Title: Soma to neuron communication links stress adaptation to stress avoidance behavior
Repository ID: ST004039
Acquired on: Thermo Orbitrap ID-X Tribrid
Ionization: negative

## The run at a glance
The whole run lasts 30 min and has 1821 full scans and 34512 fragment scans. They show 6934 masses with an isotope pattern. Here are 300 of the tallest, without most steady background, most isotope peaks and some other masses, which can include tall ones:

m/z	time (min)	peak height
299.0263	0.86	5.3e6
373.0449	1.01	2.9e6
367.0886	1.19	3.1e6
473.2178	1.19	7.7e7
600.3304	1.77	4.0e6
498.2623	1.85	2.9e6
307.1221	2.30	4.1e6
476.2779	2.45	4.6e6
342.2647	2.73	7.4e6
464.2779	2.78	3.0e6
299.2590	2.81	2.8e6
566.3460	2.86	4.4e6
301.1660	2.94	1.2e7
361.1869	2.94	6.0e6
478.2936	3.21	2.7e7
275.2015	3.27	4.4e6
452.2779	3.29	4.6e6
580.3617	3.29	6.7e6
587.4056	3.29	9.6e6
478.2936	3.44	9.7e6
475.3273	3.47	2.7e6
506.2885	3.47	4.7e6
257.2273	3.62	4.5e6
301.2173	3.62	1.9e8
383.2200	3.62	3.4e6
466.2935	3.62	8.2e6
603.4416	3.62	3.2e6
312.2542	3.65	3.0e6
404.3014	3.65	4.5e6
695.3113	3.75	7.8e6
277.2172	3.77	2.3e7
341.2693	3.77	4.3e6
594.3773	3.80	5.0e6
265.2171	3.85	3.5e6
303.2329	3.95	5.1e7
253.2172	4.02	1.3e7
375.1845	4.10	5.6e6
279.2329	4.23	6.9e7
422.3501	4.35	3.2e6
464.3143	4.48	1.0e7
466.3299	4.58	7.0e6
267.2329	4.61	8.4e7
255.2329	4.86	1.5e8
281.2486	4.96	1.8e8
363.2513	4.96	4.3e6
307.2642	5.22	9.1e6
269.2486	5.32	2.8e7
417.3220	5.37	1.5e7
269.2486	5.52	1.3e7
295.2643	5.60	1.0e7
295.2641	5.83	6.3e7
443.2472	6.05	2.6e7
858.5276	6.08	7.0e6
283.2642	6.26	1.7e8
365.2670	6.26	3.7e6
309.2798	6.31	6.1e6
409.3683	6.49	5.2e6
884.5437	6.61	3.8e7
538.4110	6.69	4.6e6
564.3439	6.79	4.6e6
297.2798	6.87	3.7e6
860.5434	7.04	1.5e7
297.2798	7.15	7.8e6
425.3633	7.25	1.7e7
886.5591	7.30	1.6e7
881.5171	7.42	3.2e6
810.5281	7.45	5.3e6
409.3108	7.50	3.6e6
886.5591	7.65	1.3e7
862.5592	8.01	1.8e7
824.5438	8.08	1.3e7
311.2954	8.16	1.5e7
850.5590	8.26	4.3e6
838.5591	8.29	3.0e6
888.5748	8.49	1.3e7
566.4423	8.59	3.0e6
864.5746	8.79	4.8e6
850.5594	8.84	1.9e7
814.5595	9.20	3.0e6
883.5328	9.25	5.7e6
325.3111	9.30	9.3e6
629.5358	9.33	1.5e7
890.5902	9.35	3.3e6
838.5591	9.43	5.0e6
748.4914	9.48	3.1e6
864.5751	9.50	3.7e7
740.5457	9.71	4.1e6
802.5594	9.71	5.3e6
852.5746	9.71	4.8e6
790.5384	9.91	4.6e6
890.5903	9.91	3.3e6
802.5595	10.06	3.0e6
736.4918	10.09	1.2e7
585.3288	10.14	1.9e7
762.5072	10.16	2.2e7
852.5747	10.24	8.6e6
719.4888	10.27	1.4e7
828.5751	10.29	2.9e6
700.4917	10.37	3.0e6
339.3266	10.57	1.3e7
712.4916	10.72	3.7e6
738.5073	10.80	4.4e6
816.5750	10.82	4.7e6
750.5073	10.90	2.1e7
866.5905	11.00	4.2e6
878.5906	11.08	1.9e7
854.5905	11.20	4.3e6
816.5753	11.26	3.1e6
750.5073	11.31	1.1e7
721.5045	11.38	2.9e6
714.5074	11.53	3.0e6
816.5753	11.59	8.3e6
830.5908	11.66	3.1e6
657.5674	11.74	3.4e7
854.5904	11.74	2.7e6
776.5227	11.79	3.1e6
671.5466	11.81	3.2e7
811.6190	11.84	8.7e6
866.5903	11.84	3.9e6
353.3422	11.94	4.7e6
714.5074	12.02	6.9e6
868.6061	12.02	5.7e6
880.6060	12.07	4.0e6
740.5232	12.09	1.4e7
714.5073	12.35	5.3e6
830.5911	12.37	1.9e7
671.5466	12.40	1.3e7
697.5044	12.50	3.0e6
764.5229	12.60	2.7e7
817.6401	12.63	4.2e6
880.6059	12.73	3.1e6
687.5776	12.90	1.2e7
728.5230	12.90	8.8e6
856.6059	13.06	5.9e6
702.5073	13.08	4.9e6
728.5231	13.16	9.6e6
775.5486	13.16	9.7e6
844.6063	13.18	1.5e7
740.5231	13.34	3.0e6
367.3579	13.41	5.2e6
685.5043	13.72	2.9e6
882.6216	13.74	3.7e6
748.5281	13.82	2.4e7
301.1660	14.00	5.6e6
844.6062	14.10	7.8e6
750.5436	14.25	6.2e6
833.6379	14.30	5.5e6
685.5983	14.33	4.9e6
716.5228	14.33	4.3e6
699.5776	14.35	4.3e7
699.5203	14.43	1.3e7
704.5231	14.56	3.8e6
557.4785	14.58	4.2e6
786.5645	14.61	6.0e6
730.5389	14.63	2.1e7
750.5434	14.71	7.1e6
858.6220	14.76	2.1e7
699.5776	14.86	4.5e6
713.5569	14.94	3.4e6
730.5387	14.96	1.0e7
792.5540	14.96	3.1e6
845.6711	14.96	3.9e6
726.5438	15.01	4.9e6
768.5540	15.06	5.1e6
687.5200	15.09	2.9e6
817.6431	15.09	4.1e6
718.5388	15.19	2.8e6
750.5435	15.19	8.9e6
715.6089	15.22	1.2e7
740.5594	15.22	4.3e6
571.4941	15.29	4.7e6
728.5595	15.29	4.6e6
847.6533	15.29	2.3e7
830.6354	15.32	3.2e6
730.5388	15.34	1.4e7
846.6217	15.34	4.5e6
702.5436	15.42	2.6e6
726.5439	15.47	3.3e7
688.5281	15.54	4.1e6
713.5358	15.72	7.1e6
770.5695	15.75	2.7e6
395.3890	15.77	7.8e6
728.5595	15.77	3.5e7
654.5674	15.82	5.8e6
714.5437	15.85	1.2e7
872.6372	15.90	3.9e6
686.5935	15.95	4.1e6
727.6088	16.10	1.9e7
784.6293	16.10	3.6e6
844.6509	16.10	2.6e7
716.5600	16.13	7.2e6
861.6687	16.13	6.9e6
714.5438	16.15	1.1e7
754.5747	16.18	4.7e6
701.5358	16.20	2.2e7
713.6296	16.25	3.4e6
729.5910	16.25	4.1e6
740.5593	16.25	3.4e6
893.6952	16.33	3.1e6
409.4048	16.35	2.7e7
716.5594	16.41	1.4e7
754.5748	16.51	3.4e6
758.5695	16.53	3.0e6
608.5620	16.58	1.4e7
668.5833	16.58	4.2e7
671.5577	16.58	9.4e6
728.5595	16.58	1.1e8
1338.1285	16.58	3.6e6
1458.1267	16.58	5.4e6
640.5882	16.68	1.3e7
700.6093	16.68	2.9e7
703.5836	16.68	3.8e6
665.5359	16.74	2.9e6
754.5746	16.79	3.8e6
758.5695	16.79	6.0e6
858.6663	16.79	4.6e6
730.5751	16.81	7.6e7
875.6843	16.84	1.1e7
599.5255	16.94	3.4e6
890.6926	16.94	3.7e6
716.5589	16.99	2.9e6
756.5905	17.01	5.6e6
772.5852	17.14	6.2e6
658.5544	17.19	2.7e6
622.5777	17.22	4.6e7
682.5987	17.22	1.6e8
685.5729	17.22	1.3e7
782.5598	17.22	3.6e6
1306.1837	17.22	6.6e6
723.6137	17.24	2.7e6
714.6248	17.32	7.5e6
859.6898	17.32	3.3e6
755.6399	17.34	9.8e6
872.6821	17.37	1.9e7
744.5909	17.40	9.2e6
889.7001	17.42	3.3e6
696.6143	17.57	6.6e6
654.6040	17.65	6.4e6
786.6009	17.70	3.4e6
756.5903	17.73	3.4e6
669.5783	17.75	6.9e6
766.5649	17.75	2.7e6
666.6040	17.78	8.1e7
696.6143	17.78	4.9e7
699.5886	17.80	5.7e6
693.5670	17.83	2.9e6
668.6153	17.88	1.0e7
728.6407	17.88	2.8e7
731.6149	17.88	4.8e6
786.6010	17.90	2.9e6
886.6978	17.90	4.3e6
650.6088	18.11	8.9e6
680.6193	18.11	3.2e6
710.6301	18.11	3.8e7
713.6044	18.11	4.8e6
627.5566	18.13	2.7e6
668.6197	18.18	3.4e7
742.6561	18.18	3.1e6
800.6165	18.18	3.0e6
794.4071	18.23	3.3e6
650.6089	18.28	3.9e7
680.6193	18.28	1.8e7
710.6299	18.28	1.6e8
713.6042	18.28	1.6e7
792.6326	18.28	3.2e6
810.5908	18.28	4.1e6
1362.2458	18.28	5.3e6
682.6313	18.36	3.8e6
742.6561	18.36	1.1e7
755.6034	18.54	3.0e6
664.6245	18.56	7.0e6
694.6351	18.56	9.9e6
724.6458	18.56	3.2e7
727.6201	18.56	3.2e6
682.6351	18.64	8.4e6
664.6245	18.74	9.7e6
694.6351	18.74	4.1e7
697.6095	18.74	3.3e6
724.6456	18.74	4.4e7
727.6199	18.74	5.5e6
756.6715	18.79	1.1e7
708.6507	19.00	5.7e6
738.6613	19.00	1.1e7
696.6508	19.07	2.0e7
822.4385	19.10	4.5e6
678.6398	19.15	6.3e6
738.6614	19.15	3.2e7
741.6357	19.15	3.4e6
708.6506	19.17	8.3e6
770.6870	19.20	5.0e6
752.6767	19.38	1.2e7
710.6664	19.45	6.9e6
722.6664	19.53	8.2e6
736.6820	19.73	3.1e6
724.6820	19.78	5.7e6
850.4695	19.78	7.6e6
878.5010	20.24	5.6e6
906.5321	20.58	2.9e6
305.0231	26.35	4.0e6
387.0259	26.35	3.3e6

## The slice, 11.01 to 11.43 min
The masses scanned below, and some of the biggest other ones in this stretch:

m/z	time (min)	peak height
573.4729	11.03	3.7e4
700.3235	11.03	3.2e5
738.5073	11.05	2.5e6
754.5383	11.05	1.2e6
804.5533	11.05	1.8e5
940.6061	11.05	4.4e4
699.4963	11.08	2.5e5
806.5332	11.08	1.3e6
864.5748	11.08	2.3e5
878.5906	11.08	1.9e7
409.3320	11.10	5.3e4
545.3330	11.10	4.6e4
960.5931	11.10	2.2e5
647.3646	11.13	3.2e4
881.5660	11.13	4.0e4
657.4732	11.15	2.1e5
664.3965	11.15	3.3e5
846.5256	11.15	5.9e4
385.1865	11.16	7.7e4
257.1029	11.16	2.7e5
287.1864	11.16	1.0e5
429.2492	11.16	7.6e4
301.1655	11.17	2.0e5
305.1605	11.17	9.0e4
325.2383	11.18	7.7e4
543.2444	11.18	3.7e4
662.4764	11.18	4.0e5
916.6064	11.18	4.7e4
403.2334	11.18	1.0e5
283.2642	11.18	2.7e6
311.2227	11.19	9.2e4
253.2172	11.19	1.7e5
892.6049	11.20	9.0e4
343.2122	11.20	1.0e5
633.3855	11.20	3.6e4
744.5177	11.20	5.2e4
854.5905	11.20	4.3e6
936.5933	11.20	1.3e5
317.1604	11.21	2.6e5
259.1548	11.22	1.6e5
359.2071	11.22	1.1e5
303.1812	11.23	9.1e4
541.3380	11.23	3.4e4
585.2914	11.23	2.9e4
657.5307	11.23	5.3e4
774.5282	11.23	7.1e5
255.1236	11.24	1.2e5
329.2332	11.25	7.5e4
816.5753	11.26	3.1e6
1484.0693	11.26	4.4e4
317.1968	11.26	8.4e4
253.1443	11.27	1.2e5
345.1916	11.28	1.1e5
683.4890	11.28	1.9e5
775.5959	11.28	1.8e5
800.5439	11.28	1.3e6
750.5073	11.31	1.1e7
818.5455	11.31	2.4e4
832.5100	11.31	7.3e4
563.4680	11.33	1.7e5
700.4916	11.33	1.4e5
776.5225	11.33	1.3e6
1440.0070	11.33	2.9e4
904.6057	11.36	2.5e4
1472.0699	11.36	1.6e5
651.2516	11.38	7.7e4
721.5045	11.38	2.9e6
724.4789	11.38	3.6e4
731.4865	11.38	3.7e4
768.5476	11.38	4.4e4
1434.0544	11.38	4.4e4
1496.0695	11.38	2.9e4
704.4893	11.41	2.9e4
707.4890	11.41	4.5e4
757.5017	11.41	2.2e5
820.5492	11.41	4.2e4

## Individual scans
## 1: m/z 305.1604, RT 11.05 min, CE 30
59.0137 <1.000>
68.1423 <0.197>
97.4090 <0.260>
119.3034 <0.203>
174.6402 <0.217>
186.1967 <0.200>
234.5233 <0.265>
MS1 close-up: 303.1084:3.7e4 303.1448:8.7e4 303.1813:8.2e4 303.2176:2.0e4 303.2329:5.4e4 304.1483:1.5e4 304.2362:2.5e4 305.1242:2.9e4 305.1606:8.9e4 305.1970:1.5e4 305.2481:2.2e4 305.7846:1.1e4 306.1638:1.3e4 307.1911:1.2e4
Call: Composition C14H25O7-; not identified further. This scan alone may not settle the call.

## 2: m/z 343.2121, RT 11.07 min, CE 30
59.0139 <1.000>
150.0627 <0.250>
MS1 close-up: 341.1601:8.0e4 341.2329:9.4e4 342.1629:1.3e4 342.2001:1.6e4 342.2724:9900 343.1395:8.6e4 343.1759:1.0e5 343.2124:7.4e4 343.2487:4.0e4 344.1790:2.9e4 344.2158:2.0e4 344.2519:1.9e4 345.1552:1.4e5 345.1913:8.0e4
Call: Composition C18H31O6-; not identified further. This scan alone may not settle the call. The spectrum may be mixed.
Peak formulas, by exact mass: 59.0139 C2H3O2-

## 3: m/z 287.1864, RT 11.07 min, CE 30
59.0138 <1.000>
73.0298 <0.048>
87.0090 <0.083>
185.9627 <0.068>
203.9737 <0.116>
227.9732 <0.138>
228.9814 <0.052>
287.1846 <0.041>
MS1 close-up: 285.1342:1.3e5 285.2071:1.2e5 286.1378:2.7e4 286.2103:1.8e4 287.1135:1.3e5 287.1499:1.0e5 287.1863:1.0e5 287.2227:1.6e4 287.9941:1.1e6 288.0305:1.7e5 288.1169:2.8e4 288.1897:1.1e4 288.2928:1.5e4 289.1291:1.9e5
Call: Ion formula probably C15H27O5-. Another ion of the same compound would help confirm this. The spectrum may be mixed.
Peak formulas, by exact mass: 287.1846 C15H27O5- precursor; 87.0090 C3H3O3-; 73.0298 C3H5O2-; 59.0138 C2H3O2-

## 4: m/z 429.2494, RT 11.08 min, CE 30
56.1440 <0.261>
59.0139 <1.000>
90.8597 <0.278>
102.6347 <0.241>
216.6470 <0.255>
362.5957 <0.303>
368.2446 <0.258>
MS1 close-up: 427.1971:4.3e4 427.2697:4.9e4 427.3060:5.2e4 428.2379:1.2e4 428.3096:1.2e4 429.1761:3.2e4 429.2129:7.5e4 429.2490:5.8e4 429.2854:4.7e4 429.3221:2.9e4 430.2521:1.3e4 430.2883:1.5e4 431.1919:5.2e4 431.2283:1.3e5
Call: Composition C22H37O8-; not identified further. This scan alone may not settle the call. Much of the strong signal is not assigned to this ion. The spectrum may be mixed.

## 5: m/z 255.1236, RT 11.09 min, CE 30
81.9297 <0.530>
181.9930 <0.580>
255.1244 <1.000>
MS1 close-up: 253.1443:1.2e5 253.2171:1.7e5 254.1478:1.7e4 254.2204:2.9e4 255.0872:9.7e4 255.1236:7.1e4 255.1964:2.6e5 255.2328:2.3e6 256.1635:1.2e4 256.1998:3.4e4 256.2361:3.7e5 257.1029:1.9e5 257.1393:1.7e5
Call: Ion formula probably C13H19O5-. This scan alone may not settle the call. The spectrum may be mixed.

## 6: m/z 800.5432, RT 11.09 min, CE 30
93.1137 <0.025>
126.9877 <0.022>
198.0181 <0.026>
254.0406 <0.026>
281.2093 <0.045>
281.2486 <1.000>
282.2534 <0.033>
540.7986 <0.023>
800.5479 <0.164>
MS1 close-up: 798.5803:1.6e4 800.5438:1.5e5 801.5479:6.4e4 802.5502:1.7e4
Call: Ion formula probably C43H79NO10P-. Likely class: Glycerophospholipids.
Peak formulas, by exact mass: 800.5479 C43H79NO10P- precursor; 281.2486 C18H33O2-

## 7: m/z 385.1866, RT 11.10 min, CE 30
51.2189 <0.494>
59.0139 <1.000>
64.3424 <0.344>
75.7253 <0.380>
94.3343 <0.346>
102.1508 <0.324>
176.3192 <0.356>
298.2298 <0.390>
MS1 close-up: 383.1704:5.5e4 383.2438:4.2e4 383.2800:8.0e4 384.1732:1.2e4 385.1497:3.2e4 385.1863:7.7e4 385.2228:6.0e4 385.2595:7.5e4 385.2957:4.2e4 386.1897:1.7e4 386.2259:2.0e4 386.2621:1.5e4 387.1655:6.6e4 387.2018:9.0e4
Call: Ion formula probably C19H29O8-. This scan alone may not settle the call. Much of the strong signal is not assigned to this ion. The spectrum may be mixed.

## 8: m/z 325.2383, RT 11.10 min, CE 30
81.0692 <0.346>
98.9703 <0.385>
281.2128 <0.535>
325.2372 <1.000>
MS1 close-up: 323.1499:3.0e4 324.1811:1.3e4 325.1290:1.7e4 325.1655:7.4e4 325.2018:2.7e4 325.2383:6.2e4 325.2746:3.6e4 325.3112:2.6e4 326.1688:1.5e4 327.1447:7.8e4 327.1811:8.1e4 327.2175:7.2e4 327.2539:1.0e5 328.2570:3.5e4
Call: Ion formula probably C19H33O4-. The spectrum may be mixed.

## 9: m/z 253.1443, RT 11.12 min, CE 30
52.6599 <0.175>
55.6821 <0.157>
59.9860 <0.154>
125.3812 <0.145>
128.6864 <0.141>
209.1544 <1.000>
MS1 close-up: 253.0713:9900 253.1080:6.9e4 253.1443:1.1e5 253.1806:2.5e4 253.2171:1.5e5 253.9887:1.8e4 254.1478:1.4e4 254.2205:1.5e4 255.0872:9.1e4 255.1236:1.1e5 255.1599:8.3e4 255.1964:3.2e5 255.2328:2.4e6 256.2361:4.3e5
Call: Likely formula C14H22O4 ([M-H]-, ion C14H21O4-). The spectrum may be mixed.
Peak formulas, by exact mass: 209.1544 C13H21O2- (loss of CO2)
Possible structures for C14H22O4 [M-H]- (probability): C=C1C(=O)OC(CCCCCCCC)C1C(=O)O, p=12%; something else, p=88%

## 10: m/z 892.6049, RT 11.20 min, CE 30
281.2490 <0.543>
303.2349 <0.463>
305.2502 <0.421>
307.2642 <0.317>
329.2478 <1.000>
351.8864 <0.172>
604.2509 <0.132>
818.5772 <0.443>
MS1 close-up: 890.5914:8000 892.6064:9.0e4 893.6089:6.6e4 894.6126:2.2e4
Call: Likely formula C48H84NO8P ([M+CH3COO]-, ion C50H87NO10P-). Likely class: Glycerophospholipids.
Peak formulas, by exact mass: 329.2478 C22H33O2-; 307.2642 C20H35O2-; 281.2490 C18H33O2-

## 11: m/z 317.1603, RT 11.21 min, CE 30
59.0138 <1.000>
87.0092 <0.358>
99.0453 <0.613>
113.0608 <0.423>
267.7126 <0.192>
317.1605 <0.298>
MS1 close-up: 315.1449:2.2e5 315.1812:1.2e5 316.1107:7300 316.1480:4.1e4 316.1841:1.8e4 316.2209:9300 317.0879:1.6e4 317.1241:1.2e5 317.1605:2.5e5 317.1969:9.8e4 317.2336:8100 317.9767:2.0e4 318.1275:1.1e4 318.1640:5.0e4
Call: Composition C15H25O7-; not identified further.
Peak formulas, by exact mass: 317.1605 C15H25O7- precursor; 113.0608 C6H9O2-; 99.0453 C5H7O2-; 87.0092 C3H3O3-; 59.0138 C2H3O2-

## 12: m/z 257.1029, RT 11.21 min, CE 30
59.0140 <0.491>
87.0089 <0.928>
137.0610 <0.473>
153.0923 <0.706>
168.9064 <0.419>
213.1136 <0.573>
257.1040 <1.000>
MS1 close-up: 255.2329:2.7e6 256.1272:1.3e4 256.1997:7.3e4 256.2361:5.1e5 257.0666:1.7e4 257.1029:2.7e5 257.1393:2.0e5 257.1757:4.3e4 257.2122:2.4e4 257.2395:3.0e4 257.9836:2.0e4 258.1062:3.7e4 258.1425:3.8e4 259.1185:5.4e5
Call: Composition C12H17O6-; not identified further.
Peak formulas, by exact mass: 257.1040 C12H17O6- precursor; 213.1136 C11H17O4- (loss of CO2); 153.0923 C9H13O2-; 137.0610 C8H9O2-; 87.0089 C3H3O3-; 59.0140 C2H3O2-

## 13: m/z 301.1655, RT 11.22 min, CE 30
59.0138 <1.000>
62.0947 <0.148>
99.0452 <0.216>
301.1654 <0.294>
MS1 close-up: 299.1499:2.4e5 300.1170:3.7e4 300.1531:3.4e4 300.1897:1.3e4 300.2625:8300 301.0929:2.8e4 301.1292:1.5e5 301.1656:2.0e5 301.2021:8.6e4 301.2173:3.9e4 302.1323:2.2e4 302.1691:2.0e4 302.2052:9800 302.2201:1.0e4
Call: Composition C15H25O6-; not identified further.
Peak formulas, by exact mass: 301.1654 C15H25O6- precursor; 99.0452 C5H7O2-; 59.0138 C2H3O2-

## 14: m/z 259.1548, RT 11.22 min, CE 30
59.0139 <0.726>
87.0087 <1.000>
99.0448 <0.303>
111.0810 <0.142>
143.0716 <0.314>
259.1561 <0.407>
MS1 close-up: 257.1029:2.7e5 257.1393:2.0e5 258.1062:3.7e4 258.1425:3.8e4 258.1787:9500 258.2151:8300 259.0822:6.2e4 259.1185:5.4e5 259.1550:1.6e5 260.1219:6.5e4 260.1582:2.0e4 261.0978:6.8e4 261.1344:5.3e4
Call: Composition C13H23O5-; not identified further.
Peak formulas, by exact mass: 259.1561 C13H23O5- precursor; 143.0716 C7H11O3-; 111.0810 C7H11O-; 99.0448 C5H7O2-; 87.0087 C3H3O3-; 59.0139 C2H3O2-

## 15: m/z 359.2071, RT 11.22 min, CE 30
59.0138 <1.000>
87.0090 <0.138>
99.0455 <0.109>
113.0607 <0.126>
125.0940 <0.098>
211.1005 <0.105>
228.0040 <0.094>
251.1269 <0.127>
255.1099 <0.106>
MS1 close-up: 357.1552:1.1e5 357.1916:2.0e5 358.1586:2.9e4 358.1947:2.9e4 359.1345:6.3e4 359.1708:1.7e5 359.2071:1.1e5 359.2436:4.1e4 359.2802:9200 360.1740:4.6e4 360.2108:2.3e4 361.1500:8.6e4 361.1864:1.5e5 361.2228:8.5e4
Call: Composition C18H31O7-; not identified further.
Peak formulas, by exact mass: 113.0607 C6H9O2-; 99.0455 C5H7O2-; 87.0090 C3H3O3-; 59.0138 C2H3O2-

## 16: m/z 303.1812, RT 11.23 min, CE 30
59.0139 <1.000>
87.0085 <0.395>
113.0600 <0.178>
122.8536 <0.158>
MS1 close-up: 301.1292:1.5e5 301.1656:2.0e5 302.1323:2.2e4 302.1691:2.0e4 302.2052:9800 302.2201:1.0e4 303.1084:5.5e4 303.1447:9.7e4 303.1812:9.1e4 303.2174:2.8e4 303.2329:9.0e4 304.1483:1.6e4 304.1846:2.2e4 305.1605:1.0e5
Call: Composition C15H27O6-; not identified further.
Peak formulas, by exact mass: 113.0600 C6H9O2-; 87.0085 C3H3O3-; 59.0139 C2H3O2-

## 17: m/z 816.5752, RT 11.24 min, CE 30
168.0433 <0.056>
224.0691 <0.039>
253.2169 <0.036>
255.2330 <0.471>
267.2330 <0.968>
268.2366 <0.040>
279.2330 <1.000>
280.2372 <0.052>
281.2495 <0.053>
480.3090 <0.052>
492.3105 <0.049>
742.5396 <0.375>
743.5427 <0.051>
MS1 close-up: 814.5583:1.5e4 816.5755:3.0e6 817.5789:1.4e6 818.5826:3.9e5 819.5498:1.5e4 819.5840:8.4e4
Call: [M+CH3COO]- of PC 34:2, C42H80NO8P (rule-based lipid annotation).
Peak formulas, by exact mass: 742.5396 C41H77NO8P- (loss of C3H6O2); 492.3105 C24H47NO7P-; 480.3090 C23H47NO7P-; 281.2495 C18H33O2-; 279.2330 C18H31O2-; 267.2330 C17H31O2-; 255.2330 C16H31O2-; 168.0433 C4H11NO4P-

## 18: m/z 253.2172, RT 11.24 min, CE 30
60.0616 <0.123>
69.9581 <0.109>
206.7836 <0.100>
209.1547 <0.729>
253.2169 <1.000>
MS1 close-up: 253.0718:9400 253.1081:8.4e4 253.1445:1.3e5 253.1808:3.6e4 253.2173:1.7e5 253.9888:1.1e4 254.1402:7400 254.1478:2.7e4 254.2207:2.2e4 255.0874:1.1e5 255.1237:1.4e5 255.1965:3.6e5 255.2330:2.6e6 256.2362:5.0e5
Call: Composition C16H29O2-; not identified further. May be an in-source fragment.
Peak formulas, by exact mass: 253.2169 C16H29O2- precursor; 209.1547 C13H21O2- (loss of C3H8)

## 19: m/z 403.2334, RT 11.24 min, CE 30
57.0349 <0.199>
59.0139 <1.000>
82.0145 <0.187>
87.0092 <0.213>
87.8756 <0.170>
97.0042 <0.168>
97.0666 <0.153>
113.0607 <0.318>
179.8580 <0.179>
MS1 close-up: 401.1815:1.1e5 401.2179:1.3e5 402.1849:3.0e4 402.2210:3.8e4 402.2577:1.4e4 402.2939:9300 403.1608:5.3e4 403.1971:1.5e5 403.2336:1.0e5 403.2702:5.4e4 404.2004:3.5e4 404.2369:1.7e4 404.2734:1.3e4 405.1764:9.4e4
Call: Composition C20H35O8-; not identified further.
Peak formulas, by exact mass: 113.0607 C6H9O2-; 97.0666 C6H9O-; 87.0092 C3H3O3-; 59.0139 C2H3O2-; 57.0349 C3H5O-

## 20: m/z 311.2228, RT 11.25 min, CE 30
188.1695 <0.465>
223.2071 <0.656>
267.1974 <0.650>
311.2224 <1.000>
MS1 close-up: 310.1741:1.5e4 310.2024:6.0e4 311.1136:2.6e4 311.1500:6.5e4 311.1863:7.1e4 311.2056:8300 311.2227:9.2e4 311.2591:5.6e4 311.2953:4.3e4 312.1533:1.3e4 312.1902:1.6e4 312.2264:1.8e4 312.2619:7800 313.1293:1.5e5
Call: Composition C18H31O4-; not identified further.
Peak formulas, by exact mass: 311.2224 C18H31O4- precursor; 267.1974 C16H27O3- (loss of C2H4O); 223.2071 C15H27O- (loss of C3H4O3)

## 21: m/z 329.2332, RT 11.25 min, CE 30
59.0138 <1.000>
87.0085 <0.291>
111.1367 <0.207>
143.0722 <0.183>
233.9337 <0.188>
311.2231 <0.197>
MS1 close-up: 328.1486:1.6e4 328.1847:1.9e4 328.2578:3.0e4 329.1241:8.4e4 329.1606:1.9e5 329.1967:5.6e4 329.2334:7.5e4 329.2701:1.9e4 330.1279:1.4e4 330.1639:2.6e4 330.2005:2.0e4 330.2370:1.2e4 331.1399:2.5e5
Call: Composition C18H33O5-; not identified further.
Peak formulas, by exact mass: 311.2231 C18H31O4- (loss of H2O); 143.0722 C7H11O3-; 87.0085 C3H3O3-; 59.0138 C2H3O2-

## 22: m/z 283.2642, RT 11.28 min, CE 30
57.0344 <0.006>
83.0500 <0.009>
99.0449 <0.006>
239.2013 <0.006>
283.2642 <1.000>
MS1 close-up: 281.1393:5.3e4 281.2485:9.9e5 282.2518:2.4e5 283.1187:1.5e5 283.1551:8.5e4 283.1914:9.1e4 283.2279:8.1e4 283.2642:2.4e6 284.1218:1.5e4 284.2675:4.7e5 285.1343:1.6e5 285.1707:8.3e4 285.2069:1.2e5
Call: Composition C18H35O2-; not identified further. Likely class: Fatty Acyls. May be an in-source fragment.
Peak formulas, by exact mass: 283.2642 C18H35O2- precursor; 239.2013 C15H27O2- (loss of C3H8); 99.0449 C5H7O2-; 83.0500 C5H7O-; 57.0344 C3H5O-

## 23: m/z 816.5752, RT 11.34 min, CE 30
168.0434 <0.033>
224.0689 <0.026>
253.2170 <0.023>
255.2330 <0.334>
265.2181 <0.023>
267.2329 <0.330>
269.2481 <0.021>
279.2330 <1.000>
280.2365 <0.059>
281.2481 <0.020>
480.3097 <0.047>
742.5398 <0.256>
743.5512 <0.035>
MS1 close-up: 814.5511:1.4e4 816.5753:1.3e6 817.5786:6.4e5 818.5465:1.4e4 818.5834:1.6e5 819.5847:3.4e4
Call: Lipid: PC 34:2 (C42H80NO8P, [M+CH3COO]-).
Peak formulas, by exact mass: 742.5398 C41H77NO8P- (loss of C3H6O2); 480.3097 C23H47NO7P-; 279.2330 C18H31O2-; 267.2329 C17H31O2-; 255.2330 C16H31O2-

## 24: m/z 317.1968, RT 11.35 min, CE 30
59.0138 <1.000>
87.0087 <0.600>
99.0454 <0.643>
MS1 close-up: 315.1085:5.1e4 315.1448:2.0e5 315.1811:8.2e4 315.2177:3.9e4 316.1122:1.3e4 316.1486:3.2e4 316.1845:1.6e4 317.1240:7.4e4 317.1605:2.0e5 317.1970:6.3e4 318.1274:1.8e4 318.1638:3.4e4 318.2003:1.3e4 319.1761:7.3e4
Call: Composition C16H29O6-; not identified further.
Peak formulas, by exact mass: 99.0454 C5H7O2-; 87.0087 C3H3O3-; 59.0138 C2H3O2-

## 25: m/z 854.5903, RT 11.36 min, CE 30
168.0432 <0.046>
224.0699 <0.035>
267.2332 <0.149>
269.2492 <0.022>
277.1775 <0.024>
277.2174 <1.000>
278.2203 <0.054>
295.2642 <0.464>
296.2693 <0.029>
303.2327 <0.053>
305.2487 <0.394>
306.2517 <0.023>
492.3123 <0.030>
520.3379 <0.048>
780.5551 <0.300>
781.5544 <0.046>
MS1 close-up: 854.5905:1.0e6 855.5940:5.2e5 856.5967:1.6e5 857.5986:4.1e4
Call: phosphatidylcholine; PC 18:3_19:1; C45H82NO8P; [M+CH3COO]-.
Peak formulas, by exact mass: 780.5551 C44H79NO8P- (loss of C3H6O2); 305.2487 C20H33O2-; 303.2327 C20H31O2-; 295.2642 C19H35O2-; 277.2174 C18H29O2-; 267.2332 C17H31O2-; 168.0432 C4H11NO4P-

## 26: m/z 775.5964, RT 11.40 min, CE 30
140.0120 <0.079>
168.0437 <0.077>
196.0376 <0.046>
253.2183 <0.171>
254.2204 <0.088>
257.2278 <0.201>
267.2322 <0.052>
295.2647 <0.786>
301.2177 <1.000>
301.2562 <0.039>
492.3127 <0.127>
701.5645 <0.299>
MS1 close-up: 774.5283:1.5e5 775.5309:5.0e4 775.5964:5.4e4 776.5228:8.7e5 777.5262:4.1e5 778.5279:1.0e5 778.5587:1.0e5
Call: [M+CH3COO]- of SM 35:1;O2, C40H81N2O6P.
Peak formulas, by exact mass: 301.2177 C20H29O2-; 295.2647 C19H35O2-; 267.2322 C17H31O2-; 257.2278 C19H29-; 196.0376 C5H11NO5P-; 168.0437 C4H11NO4P-; 140.0120 C2H7NO4P-

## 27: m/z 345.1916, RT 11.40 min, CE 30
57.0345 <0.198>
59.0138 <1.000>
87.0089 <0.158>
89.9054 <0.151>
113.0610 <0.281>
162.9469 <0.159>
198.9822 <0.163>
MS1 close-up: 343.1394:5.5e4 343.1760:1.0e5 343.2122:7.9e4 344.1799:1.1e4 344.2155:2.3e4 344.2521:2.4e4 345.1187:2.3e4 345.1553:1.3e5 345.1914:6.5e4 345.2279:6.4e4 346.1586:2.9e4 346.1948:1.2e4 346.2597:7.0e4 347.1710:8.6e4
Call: Composition C17H29O7-; not identified further.
Peak formulas, by exact mass: 113.0610 C6H9O2-; 87.0089 C3H3O3-; 59.0138 C2H3O2-; 57.0345 C3H5O-

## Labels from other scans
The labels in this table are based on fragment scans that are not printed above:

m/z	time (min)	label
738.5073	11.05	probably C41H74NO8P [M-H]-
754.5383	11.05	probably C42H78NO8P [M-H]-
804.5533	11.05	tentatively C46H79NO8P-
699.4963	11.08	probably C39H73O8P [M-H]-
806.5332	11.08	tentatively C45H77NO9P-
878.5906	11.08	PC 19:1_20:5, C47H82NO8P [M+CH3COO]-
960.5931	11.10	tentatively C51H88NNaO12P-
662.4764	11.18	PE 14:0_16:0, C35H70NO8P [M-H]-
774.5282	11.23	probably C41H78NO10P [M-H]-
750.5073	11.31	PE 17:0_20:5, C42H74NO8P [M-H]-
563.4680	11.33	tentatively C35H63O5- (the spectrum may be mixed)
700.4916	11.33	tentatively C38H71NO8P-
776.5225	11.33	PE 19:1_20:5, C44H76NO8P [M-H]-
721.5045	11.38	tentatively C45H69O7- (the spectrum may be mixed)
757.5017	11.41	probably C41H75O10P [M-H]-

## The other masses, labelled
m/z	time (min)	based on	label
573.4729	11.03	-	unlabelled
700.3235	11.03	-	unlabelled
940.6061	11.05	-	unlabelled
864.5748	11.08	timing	probably [M+HCOO]- of the molecule that gives 878.5906 (PC 19:1_20:5)
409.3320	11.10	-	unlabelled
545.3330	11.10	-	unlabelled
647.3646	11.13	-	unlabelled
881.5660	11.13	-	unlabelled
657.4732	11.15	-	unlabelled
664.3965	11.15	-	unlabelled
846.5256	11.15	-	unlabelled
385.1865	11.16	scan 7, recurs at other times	tentatively C19H29O8- (the spectrum may be mixed) (perhaps background, or a peak's tail)
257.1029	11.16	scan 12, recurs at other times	C12H17O6- (perhaps background, or a peak's tail)
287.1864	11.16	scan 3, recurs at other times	tentatively C15H27O5- (the spectrum may be mixed) (perhaps background, or a peak's tail)
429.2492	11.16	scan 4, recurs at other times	probably C22H37O8- (the spectrum may be mixed) (perhaps background, or a peak's tail)
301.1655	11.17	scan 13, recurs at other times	C15H25O6- (perhaps background, or a peak's tail)
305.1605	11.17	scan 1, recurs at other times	probably C14H25O7- (perhaps background, or a peak's tail)
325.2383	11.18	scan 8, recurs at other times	tentatively C19H33O4- (the spectrum may be mixed) (perhaps background, or a peak's tail)
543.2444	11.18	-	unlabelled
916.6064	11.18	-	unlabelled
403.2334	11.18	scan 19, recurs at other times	C20H35O8- (perhaps background, or a peak's tail)
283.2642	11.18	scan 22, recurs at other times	C18H35O2- (perhaps background, or a peak's tail)
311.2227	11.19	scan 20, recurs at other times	C18H31O4- (perhaps background, or a peak's tail)
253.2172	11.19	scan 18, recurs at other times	C16H29O2- (perhaps background, or a peak's tail)
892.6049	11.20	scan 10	probably C48H84NO8P [M+CH3COO]-
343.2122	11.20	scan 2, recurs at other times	probably C18H31O6- (the spectrum may be mixed) (perhaps background, or a peak's tail)
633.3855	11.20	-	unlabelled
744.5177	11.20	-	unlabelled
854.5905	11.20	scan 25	PC 18:3_19:1, C45H82NO8P [M+CH3COO]-
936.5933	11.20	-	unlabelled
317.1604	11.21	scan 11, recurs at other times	C15H25O7- (perhaps background, or a peak's tail)
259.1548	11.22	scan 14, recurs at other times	C13H23O5- (perhaps background, or a peak's tail)
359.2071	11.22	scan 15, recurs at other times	C18H31O7- (perhaps background, or a peak's tail)
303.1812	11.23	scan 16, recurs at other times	C15H27O6- (perhaps background, or a peak's tail)
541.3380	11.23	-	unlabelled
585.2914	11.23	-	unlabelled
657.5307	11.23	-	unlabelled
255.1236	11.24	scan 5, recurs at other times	tentatively C13H19O5- (the spectrum may be mixed) (perhaps background, or a peak's tail)
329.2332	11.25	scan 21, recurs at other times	C18H33O5- (perhaps background, or a peak's tail)
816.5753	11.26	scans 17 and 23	PC 34:2, C42H80NO8P [M+CH3COO]-
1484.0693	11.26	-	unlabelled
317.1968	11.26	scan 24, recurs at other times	C16H29O6- (perhaps background, or a peak's tail)
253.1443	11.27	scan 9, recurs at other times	probably C14H22O4 [M-H]- (the spectrum may be mixed) (perhaps background, or a peak's tail)
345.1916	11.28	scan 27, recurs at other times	C17H29O7- (perhaps background, or a peak's tail)
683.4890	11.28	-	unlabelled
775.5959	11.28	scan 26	SM 35:1;O2, C40H81N2O6P [M+CH3COO]-
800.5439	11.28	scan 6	tentatively C43H79NO10P-
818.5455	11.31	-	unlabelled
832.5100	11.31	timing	probably [M-H+CH3COONa]- of the molecule that gives 750.5073 (PE 17:0_20:5)
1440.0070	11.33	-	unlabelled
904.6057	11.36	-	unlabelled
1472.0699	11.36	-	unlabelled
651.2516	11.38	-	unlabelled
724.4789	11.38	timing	probably [M+NO3]- of the molecule that gives 721.5045 (tentatively C43H66O5)
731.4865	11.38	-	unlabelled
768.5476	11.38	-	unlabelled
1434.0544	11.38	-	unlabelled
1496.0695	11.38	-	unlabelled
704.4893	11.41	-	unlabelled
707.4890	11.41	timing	probably [M+HCOO]- of the molecule that gives 721.5045 (tentatively C43H66O5)
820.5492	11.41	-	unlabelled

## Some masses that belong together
- At 11.08 min, 2 masses probably come from one molecule, PC 19:1_20:5 (C47H82NO8P): 878.5906 [M+CH3COO]- and 864.5748 [M+HCOO]-.
- At 11.31 min, 2 masses probably come from one molecule, PE 17:0_20:5 (C42H74NO8P): 750.5073 [M-H]- and 832.5100 [M-H+CH3COONa]-.
- At 11.38 min, 3 masses probably come from one molecule, C43H66O5: 721.5045 [M+CH3COO]-, 707.4890 [M+HCOO]- and 724.4789 [M+NO3]-.